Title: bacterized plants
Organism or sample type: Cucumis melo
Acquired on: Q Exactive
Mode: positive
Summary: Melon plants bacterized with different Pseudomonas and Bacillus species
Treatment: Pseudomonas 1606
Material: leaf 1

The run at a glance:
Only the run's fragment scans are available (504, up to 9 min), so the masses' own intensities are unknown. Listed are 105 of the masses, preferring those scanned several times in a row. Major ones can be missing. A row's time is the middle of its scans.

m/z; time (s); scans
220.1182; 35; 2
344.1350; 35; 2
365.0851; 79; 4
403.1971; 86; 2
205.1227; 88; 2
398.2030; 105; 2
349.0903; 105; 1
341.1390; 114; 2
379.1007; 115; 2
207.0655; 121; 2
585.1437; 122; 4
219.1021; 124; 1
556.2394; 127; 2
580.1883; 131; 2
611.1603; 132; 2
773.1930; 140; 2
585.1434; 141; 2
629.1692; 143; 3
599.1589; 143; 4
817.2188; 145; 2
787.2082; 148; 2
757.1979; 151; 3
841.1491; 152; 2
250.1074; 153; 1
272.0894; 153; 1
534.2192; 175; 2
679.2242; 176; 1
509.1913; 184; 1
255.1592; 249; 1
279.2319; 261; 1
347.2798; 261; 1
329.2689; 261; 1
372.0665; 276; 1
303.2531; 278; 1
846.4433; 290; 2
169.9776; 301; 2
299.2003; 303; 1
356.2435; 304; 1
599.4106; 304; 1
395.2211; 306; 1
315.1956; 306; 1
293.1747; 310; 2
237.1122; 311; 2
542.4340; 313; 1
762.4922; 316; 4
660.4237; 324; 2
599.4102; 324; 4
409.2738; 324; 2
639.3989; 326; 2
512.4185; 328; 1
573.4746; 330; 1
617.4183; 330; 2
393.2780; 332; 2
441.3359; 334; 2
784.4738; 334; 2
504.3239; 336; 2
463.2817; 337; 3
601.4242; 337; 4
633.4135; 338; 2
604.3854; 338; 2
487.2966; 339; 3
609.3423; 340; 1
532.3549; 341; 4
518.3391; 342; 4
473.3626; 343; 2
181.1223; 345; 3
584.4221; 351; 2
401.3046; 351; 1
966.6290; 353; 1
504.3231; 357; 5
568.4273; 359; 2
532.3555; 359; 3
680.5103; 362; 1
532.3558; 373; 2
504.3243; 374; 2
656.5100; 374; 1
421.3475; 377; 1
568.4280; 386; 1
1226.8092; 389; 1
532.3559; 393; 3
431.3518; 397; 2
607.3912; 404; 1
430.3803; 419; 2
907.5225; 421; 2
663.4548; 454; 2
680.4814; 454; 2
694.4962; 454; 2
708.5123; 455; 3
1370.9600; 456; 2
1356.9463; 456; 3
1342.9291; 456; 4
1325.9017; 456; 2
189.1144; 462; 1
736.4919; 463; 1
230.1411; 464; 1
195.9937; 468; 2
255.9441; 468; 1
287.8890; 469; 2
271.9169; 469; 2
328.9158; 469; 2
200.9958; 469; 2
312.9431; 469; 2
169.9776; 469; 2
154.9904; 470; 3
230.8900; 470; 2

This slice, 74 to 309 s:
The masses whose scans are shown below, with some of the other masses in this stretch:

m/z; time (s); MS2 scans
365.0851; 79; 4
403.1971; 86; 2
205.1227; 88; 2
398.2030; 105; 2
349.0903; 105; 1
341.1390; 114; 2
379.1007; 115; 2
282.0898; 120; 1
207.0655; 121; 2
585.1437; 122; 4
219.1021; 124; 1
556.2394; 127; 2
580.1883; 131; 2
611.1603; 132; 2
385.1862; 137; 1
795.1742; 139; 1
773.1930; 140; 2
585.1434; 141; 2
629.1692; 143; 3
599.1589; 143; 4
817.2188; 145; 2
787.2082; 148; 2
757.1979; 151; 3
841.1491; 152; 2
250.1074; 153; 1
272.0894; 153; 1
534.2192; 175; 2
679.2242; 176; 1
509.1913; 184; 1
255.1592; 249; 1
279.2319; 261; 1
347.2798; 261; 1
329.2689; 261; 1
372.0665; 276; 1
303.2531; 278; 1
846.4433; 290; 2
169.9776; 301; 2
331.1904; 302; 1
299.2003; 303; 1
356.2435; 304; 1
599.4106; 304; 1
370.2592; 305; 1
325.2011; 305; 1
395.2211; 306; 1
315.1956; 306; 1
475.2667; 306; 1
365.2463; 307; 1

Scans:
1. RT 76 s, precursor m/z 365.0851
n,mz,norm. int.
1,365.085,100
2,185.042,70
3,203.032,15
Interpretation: C15H18NaO9+; most likely C15H18O9 as [M+Na]+. No structure assigned.
Annotated peaks:
- 185.042 = C6H10NaO5+
- 203.032 = C9H8NaO4+
- 365.085 = C15H18NaO9+ precursor

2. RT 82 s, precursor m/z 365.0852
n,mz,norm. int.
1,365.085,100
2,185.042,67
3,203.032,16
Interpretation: C15H18NaO9+; most likely C15H18O9 as [M+Na]+. No structure assigned.
Chance of each structure for C15H18O9 [M+Na]+:
- 0.23 Caffeic acid 3-glucoside, O=C(O)C=Cc1ccc(O)c(OC2OC(CO)C(O)C(O)C2O)c1
- 0.06 Glucocaffeic acid, O=C(O)C=Cc1ccc(OC2OC(CO)C(O)C(O)C2O)c(O)c1
- 0.04 O=C(O)C(=Cc1ccc(O)cc1)OC1OC(CO)C(O)C(O)C1O
- 0.67 other
Annotated peaks:
- 185.042 = C6H10NaO5+
- 203.032 = C9H8NaO4+
- 365.085 = C15H18NaO9+ precursor

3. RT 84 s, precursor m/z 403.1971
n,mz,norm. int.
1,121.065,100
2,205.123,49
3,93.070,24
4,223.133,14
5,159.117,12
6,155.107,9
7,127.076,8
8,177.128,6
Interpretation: C19H31O9+; most likely C19H30O9 as [M+H]+. No structure assigned.
Annotated peaks:
- 93.070 = C7H9+
- 121.065 = C8H9O+
- 127.076 = C7H11O2+
- 155.107 = C9H15O2+
- 159.117 = C12H15+
- 177.128 = C12H17O+
- 205.123 = C13H17O2+
- 223.133 = C13H19O3+

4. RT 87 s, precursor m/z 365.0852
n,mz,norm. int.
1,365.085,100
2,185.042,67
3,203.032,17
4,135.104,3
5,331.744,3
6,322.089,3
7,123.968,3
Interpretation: Ion formula probably C15H18NaO9+.
Chance of each structure for C15H18O9 [M+Na]+:
- 0.17 Caffeic acid 3-glucoside, O=C(O)C=Cc1ccc(O)c(OC2OC(CO)C(O)C(O)C2O)c1
- 0.06 Glucocaffeic acid, O=C(O)C=Cc1ccc(OC2OC(CO)C(O)C(O)C2O)c(O)c1
- 0.03 O=C(O)C(=Cc1ccc(O)cc1)OC1OC(CO)C(O)C(O)C1O
- 0.74 other
Annotated peaks:
- 185.042 = C6H10NaO5+
- 203.032 = C9H8NaO4+
- 365.085 = C15H18NaO9+ precursor

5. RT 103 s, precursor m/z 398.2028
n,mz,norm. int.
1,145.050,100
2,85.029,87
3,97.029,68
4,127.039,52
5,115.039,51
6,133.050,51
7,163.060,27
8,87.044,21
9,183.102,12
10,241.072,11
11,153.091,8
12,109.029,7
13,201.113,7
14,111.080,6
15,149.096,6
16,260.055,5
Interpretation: [M+NH4]+ of C16H28O10; a weak lead is C=C(C)CCOC1OC(COC2OCC(O)C(O)C2O)C(O)C(O)C1O or something close to it.
Chance of each structure for C16H28O10 [M+NH4]+:
- 0.08 C=C(C)CCOC1OC(COC2OCC(O)C(O)C2O)C(O)C(O)C1O
- 0.05 C=C(C)CCOC1OC(COC2OC(CO)C(O)C2O)C(O)C(O)C1O
- 0.05 CCC=CCOC1OC(COC2OCC(O)C(O)C2O)C(O)C(O)C1O
- 0.82 other
Annotated peaks:
- 85.029 = C4H5O2+
- 87.044 = C4H7O2+
- 97.029 = C5H5O2+
- 109.029 = C6H5O2+
- 111.080 = C7H11O+
- 115.039 = C5H7O3+
- 127.039 = C6H7O3+
- 133.050 = C5H9O4+
- 145.050 = C6H9O4+
- 149.096 = C10H13O+
- 153.091 = C9H13O2+
- 163.060 = C6H11O5+
- 183.102 = C10H15O3+
- 201.113 = C10H17O4+

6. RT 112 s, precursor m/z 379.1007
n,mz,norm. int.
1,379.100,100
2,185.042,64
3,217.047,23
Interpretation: C16H20NaO9+; most likely C16H20O9 as [M+Na]+. No structure assigned.
Annotated peaks:
- 185.042 = C6H10NaO5+
- 217.047 = C10H10NaO4+
- 379.100 = C16H20NaO9+ precursor

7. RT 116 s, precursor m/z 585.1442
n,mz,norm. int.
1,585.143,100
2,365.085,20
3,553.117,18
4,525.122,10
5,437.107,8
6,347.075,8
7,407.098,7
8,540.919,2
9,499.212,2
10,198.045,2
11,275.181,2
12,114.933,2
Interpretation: Ion formula probably C23H30NaO16+.
Annotated peaks:
- 347.075 = C15H16NaO8+
- 365.085 = C15H18NaO9+
- 407.098 = C19H19O10+
- 525.122 = C21H26NaO14+ loss of C2H4O2
- 553.117 = C22H26NaO15+ loss of CH4O
- 585.143 = C23H30NaO16+ precursor

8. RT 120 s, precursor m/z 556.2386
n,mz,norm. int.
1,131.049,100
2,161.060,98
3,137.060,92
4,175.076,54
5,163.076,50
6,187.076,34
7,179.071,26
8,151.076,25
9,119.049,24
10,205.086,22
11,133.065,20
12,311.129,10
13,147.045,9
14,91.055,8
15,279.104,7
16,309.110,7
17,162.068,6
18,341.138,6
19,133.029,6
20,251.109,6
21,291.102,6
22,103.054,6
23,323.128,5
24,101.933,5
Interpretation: [M+NH4]+ of C26H34O12; a weak lead is COc1cc(C(OC2OC(CO)C(O)C(O)C2O)C(CO)Oc2ccc(C=CCO)cc2OC)ccc1O or something close to it.
Annotated peaks:
- 91.055 = C7H7+
- 103.054 = C8H7+
- 119.049 = C8H7O+
- 131.049 = C9H7O+
- 133.029 = C8H5O2+
- 133.065 = C9H9O+
- 137.060 = C8H9O2+
- 147.045 = C9H7O2+
- 151.076 = C9H11O2+
- 161.060 = C10H9O2+
- 163.076 = C10H11O2+
- 175.076 = C11H11O2+
- 179.071 = C10H11O3+
- 187.076 = C12H11O2+
- 205.086 = C12H13O3+
- 291.102 = C19H15O3+

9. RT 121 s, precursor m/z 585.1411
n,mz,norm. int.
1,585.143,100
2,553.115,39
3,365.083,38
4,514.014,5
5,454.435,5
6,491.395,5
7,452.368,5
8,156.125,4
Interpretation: Ion formula probably C23H30NaO16+. A better scan would help confirm this.

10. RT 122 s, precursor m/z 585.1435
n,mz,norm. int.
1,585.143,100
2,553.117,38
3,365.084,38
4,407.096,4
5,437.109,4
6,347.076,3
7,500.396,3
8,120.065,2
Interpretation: Ion formula probably C23H30NaO16+.
Annotated peaks:
- 347.076 = C17H15O8+
- 365.084 = C15H18NaO9+
- 437.109 = C20H21O11+
- 553.117 = C22H26NaO15+ loss of CH4O
- 585.143 = C23H30NaO16+ precursor

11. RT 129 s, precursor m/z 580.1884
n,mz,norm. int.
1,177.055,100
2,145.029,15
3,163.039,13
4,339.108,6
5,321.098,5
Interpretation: C23H34NO16+; most likely C23H30O16 as [M+NH4]+. No structure assigned. A better scan would help confirm this.
Annotated peaks:
- 145.029 = C9H5O2+
- 163.039 = C9H7O3+
- 177.055 = C10H9O3+
- 321.098 = C16H17O7+
- 339.108 = C16H19O8+

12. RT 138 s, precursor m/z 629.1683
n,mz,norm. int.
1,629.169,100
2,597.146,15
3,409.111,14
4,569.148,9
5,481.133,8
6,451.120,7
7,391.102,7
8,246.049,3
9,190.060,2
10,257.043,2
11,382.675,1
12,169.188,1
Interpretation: C25H34NaO17+; most likely C25H34O17 as [M+Na]+. No structure assigned.
Annotated peaks:
- 190.060 = C9H11NaO3+•
- 257.043 = C12H10NaO5+
- 409.111 = C17H22NaO10+
- 569.148 = C23H30NaO15+ loss of C2H4O2
- 629.169 = C25H34NaO17+ precursor

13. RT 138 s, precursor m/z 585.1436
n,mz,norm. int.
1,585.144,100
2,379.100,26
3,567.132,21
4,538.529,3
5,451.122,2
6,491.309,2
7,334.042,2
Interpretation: C23H30NaO16+; most likely C23H30O16 as [M+Na]+. No structure assigned. A better scan would help confirm this.
Annotated peaks:
- 379.100 = C16H20NaO9+
- 451.122 = C19H24NaO11+
- 567.132 = C23H28NaO15+ loss of H2O
- 585.144 = C23H30NaO16+ precursor

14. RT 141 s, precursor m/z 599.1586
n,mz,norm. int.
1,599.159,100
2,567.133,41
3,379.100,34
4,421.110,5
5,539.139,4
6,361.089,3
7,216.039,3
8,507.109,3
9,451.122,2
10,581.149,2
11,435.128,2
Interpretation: C24H32NaO16+; most likely C24H32O16 as [M+Na]+. No structure assigned.
Annotated peaks:
- 361.089 = C16H18NaO8+
- 379.100 = C16H20NaO9+
- 421.110 = C18H22NaO10+
- 451.122 = C19H24NaO11+
- 539.139 = C22H28NaO14+ loss of C2H4O2
- 567.133 = C23H28NaO15+ loss of CH4O
- 581.149 = C24H30NaO15+ loss of H2O
- 599.159 = C24H32NaO16+ precursor

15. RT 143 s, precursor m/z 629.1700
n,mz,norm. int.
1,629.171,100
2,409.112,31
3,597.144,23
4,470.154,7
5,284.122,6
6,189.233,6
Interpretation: Ion formula probably C25H34NaO17+. A better scan would help confirm this.
Annotated peaks:
- 409.112 = C17H22NaO10+
- 597.144 = C24H30NaO16+ loss of CH4O
- 629.171 = C25H34NaO17+ precursor

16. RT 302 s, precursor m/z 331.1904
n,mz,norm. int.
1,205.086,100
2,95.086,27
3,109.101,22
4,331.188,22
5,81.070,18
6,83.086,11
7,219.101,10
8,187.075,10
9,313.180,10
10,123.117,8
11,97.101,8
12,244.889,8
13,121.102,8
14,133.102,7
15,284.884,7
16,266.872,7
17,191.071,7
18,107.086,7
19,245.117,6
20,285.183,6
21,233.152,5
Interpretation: Composition C20H27O4+; not identified further.
Annotated peaks:
- 81.070 = C6H9+
- 83.086 = C6H11+
- 95.086 = C7H11+
- 97.101 = C7H13+
- 107.086 = C8H11+
- 109.101 = C8H13+
- 121.102 = C9H13+
- 123.117 = C9H15+
- 133.102 = C10H13+
- 187.075 = C12H11O2+
- 191.071 = C11H11O3+
- 205.086 = C12H13O3+
- 219.101 = C13H15O3+
- 245.117 = C15H17O3+ loss of C5H10O
- 313.180 = C20H25O3+ loss of H2O
- 331.188 = C20H27O4+ precursor

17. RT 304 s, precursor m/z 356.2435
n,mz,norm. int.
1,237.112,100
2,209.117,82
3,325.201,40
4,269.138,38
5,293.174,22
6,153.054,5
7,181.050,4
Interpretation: Ion formula probably C19H34NO5+. Another ion of the same compound would help confirm this.
Annotated peaks:
- 153.054 = C8H9O3+
- 181.050 = C9H9O4+
- 209.117 = C12H17O3+
- 269.138 = C14H21O5+ loss of C5H13N
- 293.174 = C17H25O4+
- 325.201 = C18H29O5+ loss of CH5N

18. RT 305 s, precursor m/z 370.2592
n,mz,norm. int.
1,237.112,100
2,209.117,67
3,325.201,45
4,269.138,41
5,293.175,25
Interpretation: Ion formula probably C20H36NO5+.
Annotated peaks:
- 209.117 = C12H17O3+
- 269.138 = C14H21O5+
- 293.175 = C17H25O4+
- 325.201 = C18H29O5+ loss of C2H7N

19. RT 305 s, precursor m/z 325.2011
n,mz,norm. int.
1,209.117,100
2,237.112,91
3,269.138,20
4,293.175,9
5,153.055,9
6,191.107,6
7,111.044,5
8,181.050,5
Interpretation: C18H29O5+; most likely C18H28O5 as [M+H]+. No structure assigned.
Annotated peaks:
- 111.044 = C6H7O2+
- 153.055 = C8H9O3+
- 181.050 = C9H9O4+
- 191.107 = C12H15O2+
- 209.117 = C12H17O3+
- 237.112 = C13H17O4+ loss of C5H12O
- 269.138 = C14H21O5+ loss of C4H8
- 293.175 = C17H25O4+ loss of CH4O

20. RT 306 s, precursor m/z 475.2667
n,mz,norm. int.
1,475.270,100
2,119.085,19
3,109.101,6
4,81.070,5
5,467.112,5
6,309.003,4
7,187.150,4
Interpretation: Ion formula probably C25H40NaO7+. Another ion of the same compound would help confirm this.
Annotated peaks:
- 81.070 = C6H9+
- 109.101 = C8H13+
- 119.085 = C9H11+
- 475.270 = C25H40NaO7+ precursor

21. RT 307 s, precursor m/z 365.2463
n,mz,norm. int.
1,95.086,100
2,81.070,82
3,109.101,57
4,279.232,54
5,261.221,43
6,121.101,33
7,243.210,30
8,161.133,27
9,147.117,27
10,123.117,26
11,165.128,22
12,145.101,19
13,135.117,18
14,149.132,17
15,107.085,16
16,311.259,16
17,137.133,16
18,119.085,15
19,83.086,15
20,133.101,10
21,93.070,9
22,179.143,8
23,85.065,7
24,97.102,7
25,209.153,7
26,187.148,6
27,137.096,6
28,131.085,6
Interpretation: Small ions: 165.128 C11H17O+, 161.133 C12H17+, 149.132 C11H17+, 147.117 C11H15+, 145.101 C11H13+, 137.133 C10H17+, 137.096 C9H13O+, 135.117 C10H15+, 133.101 C10H13+, 131.085 C10H11+, 123.117 C9H15+, 121.101 C9H13+, 119.085 C9H11+, 109.101 C8H13+, 107.085 C8H11+, 97.102 C7H13+, 95.086 C7H11+, 93.070 C7H9+, 85.065 C5H9O+, 83.086 C6H11+, 81.070 C6H9+. Ranked ion formulas (unconfirmed): C18H38O5P+, score 0.29. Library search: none.

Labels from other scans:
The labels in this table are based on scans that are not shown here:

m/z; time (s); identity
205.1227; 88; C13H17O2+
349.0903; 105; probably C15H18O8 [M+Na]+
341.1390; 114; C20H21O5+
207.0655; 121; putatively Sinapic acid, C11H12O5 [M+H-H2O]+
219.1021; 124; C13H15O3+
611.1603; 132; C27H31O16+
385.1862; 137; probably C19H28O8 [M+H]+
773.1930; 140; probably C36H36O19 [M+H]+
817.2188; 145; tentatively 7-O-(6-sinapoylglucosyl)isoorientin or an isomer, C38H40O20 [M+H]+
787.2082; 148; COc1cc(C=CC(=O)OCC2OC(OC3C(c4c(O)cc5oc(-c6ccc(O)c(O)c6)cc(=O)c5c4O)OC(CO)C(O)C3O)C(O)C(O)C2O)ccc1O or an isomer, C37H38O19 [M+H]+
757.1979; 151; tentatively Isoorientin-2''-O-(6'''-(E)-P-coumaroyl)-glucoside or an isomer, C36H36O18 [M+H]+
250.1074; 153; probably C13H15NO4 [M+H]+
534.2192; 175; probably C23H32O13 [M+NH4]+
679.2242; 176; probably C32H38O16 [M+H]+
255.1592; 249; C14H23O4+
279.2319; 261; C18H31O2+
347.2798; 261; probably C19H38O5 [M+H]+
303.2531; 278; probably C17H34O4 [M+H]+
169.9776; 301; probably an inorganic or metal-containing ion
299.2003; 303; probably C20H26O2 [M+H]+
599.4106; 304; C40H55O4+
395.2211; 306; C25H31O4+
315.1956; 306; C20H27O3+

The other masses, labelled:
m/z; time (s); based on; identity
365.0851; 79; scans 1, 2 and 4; probably C15H18O9 [M+Na]+
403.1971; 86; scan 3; probably C19H30O9 [M+H]+
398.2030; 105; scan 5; tentatively C=C(C)CCOC1OC(COC2OCC(O)C(O)C2O)C(O)C(O)C1O or an isomer, C16H28O10 [M+NH4]+
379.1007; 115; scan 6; probably C16H20O9 [M+Na]+
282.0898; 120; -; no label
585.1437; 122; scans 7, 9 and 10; tentatively C23H30NaO16+
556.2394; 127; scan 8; tentatively COc1cc(C(OC2OC(CO)C(O)C(O)C2O)C(CO)Oc2ccc(C=CCO)cc2OC)ccc1O or an isomer, C26H34O12 [M+NH4]+
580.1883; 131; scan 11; probably C23H30O16 [M+NH4]+
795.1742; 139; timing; probably [M+Na]+ of the molecule that gives 773.1930 (C36H36O19)
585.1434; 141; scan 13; probably C23H30O16 [M+Na]+
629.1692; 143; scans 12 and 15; probably C25H34O17 [M+Na]+
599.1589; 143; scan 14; probably C24H32O16 [M+Na]+
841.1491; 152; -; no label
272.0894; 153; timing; probably [M+Na]+ of the molecule that gives 250.1074 (C13H15NO4)
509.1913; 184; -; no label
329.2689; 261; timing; probably [M+H-H2O]+ of the molecule that gives 347.2798 (C19H38O5)
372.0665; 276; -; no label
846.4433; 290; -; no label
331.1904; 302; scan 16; C20H27O4+
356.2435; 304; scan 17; tentatively C19H34NO5+
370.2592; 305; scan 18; tentatively C20H36NO5+
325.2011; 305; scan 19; probably C18H28O5 [M+H]+
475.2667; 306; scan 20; tentatively C25H40NaO7+
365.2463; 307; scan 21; no label

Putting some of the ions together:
- At 140 s, 2 masses probably come from one molecule, C36H36O19: 773.1930 [M+H]+ and 795.1742 [M+Na]+.
- At 153 s, 2 masses probably come from one molecule, C13H15NO4: 250.1074 [M+H]+ and 272.0894 [M+Na]+.
- At 261 s, 2 masses probably come from one molecule, C19H38O5: 347.2798 [M+H]+ and 329.2689 [M+H-H2O]+.